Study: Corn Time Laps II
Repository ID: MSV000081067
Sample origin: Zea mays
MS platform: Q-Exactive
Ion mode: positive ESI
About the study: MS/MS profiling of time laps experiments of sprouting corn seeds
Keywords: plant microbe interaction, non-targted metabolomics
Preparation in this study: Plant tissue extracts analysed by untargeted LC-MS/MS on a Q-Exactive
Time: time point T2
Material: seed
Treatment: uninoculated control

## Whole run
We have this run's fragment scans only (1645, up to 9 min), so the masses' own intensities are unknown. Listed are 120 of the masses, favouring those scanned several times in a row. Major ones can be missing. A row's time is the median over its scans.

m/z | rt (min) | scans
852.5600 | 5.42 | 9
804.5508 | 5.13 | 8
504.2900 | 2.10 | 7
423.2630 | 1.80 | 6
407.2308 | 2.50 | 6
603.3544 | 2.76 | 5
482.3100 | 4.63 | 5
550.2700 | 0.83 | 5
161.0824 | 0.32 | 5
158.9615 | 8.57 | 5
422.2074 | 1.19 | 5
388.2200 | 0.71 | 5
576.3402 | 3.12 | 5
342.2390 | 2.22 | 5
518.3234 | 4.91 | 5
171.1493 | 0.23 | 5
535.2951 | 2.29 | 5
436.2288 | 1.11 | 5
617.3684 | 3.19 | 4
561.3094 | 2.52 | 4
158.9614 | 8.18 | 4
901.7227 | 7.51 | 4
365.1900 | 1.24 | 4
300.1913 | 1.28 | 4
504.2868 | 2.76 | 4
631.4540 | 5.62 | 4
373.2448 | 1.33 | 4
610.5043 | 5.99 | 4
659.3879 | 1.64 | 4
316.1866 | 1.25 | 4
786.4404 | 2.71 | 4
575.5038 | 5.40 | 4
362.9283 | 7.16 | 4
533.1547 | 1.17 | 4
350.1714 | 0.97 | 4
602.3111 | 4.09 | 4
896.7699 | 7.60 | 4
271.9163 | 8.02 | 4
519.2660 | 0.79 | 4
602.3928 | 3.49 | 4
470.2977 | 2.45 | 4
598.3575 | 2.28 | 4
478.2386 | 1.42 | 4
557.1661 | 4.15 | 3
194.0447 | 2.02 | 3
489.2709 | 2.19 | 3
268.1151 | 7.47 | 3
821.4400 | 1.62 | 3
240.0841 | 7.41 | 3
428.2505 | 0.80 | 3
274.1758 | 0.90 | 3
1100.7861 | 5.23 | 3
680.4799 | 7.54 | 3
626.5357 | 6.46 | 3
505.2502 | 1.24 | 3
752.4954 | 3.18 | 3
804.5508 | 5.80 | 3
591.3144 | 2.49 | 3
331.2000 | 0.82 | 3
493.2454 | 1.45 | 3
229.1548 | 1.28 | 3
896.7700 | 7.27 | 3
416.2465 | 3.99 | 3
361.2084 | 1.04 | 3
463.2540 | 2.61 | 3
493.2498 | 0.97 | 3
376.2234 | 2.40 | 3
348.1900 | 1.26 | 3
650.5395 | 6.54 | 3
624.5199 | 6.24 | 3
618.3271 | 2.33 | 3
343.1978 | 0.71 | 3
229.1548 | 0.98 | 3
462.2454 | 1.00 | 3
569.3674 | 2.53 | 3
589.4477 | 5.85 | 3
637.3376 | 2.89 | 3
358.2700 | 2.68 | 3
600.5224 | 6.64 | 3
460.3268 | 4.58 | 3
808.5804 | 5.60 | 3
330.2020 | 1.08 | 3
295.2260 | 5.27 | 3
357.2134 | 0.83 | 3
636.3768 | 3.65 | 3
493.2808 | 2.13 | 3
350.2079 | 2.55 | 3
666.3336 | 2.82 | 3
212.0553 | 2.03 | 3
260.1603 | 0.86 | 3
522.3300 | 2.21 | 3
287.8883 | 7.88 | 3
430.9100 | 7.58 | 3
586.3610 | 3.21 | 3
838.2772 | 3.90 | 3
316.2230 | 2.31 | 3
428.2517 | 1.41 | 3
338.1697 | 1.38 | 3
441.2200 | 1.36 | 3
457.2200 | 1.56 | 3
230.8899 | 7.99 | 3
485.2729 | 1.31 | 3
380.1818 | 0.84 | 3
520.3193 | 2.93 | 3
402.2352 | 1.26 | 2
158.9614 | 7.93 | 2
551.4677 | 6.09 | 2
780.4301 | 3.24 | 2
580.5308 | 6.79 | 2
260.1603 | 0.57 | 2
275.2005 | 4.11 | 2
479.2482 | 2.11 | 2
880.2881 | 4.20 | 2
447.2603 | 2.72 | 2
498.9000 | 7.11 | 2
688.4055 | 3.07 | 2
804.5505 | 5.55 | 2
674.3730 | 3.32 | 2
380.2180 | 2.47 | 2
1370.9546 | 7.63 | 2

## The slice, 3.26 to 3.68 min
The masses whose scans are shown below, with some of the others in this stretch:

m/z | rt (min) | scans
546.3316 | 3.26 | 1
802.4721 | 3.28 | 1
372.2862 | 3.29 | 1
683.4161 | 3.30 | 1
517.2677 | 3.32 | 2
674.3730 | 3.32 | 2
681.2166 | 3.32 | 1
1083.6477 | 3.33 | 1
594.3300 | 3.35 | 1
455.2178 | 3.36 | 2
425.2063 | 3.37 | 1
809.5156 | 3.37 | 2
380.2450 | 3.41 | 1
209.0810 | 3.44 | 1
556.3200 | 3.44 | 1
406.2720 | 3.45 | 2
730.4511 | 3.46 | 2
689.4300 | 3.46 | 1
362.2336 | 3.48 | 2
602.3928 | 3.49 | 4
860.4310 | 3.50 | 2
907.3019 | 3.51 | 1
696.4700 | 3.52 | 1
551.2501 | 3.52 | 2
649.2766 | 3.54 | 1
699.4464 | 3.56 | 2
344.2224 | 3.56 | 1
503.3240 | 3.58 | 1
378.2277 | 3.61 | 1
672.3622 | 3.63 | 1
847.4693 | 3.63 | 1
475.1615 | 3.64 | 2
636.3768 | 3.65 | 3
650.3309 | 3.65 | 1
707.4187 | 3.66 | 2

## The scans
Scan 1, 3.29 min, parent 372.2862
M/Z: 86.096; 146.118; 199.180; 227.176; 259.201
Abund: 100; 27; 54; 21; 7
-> Likely formula C19H37N3O4 ([M+H]+, ion C19H38N3O4+).

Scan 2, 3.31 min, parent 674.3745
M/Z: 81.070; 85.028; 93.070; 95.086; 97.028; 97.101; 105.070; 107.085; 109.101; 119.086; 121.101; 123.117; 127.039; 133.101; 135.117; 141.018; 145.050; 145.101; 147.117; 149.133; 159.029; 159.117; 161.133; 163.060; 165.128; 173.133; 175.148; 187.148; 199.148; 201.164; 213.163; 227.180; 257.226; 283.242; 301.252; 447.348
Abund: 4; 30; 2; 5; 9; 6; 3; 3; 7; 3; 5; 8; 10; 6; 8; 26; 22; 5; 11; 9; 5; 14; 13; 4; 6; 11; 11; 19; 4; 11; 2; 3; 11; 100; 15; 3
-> Likely formula C33H52O13 ([M+NH4]+, ion C33H56NO13+).

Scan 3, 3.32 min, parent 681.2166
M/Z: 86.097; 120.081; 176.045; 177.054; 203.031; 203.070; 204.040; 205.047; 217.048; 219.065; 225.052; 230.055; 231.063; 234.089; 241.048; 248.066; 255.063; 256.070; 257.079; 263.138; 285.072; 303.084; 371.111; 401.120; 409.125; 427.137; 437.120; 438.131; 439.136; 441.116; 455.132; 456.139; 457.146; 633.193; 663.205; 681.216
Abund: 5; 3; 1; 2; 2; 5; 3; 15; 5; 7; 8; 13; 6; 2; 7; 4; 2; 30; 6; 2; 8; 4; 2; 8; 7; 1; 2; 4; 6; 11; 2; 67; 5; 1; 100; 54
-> Likely formula C33H38O14 ([M+Na]+, ion C33H38NaO14+).

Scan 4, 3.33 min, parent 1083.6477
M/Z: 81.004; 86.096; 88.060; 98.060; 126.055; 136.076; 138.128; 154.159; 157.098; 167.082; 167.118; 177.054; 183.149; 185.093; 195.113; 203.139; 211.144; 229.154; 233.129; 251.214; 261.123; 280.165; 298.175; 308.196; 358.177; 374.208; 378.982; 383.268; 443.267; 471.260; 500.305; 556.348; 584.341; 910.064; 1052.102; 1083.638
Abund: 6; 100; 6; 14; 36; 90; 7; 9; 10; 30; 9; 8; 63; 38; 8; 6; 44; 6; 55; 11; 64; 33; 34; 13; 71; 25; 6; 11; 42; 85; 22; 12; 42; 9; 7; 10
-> Fragments with one fitting formula: 167.082 C8H11N2O2+, 136.076 C8H10NO+, 126.055 C6H8NO2+, 98.060 C5H8NO+, 86.096 C5H12N+. Commonly read as 136.076 (tyrosine immonium), 86.096 (leucine or isoleucine immonium), though other structures fit.

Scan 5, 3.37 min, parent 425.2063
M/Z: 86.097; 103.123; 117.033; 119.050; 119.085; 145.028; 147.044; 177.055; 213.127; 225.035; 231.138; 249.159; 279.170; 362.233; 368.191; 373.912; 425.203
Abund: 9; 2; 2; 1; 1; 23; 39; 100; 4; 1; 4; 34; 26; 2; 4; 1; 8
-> Likely formula C24H28N2O5 ([M+H]+, ion C24H29N2O5+). Class: Cinnamic acids and derivatives.
Candidates for C24H28N2O5 [M+H]+, with the chance of each:
  COc1cc(C=CC(=O)NCCCCCNC(=O)C=Cc2ccc(O)cc2)ccc1O (in silico), p=22%
  not listed, p=78%

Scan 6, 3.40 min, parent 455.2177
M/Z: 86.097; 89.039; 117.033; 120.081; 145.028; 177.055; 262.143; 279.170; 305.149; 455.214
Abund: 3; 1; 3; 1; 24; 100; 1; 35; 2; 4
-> Likely formula C25H30N2O6 ([M+H]+, ion C25H31N2O6+).
Candidates for C25H30N2O6 [M+H]+, with the chance of each:
  COc1cc(C=CC(=O)NCCCCCNC(=O)C=Cc2ccc(O)c(OC)c2)ccc1O (in silico), p=21%
  not listed, p=79%

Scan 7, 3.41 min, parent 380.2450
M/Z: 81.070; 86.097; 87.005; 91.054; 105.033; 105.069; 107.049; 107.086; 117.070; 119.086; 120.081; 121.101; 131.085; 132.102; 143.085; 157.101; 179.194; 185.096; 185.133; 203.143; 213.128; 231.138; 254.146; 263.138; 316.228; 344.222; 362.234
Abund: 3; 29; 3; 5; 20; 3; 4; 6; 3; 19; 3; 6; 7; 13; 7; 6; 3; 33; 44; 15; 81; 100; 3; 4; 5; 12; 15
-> Likely formula C21H33NO5 ([M+H]+, ion C21H34NO5+).

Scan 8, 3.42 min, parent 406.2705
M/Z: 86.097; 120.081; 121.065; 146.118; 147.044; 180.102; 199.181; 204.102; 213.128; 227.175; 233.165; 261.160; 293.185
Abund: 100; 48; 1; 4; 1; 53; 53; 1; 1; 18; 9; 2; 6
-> Likely formula C22H35N3O4 ([M+H]+, ion C22H36N3O4+).
Candidates for C22H35N3O4 [M+H]+, with the chance of each:
  COC(=O)C(Cc1ccccc1)NC(=O)C(CC(C)C)NC(=O)C(N)CC(C)C (in silico), p=19%
  not listed, p=81%

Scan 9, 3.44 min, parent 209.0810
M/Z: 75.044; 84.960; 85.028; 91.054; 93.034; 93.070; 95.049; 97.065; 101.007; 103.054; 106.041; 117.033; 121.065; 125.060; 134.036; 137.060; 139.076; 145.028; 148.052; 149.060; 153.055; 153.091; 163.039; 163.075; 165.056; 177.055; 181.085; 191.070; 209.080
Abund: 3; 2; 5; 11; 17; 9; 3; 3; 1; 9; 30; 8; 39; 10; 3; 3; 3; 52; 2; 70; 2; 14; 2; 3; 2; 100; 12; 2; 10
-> Composition C11H13O4+; not identified further.

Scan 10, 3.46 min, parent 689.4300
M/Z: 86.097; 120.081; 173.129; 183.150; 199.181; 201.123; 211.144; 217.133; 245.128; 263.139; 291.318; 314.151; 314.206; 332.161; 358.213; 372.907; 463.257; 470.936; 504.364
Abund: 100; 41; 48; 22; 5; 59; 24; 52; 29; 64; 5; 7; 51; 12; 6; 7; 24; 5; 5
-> Fragments with one fitting formula: 120.081 C8H10N+, 86.097 C5H12N+. Commonly read as 120.081 (phenylalanine immonium), 86.097 (leucine or isoleucine immonium), though other structures fit.

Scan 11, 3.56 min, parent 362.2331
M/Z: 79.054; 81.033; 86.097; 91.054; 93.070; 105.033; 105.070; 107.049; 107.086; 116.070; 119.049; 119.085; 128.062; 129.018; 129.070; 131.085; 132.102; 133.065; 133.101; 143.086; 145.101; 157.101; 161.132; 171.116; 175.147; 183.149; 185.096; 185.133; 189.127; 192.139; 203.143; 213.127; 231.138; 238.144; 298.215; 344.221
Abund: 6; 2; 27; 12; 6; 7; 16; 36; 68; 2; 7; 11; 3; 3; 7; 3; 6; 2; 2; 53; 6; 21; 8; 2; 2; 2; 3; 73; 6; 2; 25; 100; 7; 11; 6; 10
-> Comes out with scan 7, and the two masses fit one molecule, C21H33NO5, as [M+H]+ there and [M+H-H2O]+ here. So this ion is probably C21H32NO4+.

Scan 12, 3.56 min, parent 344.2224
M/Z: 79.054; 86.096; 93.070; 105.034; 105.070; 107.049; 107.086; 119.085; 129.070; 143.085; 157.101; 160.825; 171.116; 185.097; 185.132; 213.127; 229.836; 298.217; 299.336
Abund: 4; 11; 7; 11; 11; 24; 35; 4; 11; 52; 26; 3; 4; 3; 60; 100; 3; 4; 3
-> Composition C21H30NO3+; not identified further.

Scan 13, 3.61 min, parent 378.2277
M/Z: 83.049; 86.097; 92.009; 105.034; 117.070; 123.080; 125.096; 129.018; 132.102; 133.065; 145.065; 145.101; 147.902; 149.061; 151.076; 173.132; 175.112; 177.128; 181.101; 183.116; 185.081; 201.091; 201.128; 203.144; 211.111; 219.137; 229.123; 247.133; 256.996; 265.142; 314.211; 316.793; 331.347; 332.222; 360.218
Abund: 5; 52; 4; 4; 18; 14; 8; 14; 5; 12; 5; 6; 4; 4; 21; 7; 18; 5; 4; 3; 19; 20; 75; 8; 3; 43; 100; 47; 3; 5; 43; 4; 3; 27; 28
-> Likely formula C21H31NO5 ([M+H]+, ion C21H32NO5+).

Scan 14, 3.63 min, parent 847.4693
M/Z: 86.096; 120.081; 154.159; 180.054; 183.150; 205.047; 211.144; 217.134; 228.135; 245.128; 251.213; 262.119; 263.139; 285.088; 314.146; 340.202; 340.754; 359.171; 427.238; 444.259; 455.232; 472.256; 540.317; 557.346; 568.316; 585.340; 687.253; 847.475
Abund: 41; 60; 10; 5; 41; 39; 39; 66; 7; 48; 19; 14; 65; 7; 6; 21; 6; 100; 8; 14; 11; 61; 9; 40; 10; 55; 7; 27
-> Tentative composition C44H63N8O9+.

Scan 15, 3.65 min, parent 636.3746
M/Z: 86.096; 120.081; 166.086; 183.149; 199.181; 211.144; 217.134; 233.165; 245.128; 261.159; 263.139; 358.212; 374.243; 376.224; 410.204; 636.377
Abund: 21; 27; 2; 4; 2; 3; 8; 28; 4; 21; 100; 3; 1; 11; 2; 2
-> Likely formula C35H49N5O6 ([M+H]+, ion C35H50N5O6+).

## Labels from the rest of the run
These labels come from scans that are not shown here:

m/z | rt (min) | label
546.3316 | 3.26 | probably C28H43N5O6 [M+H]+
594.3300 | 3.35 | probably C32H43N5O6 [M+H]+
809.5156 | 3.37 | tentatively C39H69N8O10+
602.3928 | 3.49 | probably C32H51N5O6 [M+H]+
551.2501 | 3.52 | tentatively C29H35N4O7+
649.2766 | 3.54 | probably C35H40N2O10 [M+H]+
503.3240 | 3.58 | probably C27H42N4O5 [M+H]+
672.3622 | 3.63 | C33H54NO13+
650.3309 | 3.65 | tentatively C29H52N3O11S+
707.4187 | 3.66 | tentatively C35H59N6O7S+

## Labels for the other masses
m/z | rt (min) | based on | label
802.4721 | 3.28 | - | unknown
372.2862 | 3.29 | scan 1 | probably C19H37N3O4 [M+H]+
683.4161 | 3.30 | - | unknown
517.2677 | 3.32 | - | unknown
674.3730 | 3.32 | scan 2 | probably C33H52O13 [M+NH4]+
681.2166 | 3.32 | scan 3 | probably C33H38O14 [M+Na]+
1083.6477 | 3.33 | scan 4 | unknown
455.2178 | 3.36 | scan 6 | probably C25H30N2O6 [M+H]+
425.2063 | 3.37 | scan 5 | probably C24H28N2O5 [M+H]+
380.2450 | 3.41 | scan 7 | probably C21H33NO5 [M+H]+
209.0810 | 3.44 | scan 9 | C11H13O4+
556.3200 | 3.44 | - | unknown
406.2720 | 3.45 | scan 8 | probably C22H35N3O4 [M+H]+
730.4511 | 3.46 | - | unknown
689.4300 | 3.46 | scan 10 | unknown
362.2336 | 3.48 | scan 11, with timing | probably [M+H-H2O]+ of the molecule that gives 380.2450 (C21H33NO5)
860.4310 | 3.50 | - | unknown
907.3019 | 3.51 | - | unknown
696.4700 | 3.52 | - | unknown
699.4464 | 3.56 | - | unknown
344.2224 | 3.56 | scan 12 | C21H30NO3+
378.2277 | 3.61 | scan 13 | probably C21H31NO5 [M+H]+
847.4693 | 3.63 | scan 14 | tentatively C44H63N8O9+
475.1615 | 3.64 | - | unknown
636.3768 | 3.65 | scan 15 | probably C35H49N5O6 [M+H]+

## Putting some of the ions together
- At 3.41 min, 2 masses probably come from one molecule, C21H33NO5: 380.2450 [M+H]+ and 362.2336 [M+H-H2O]+.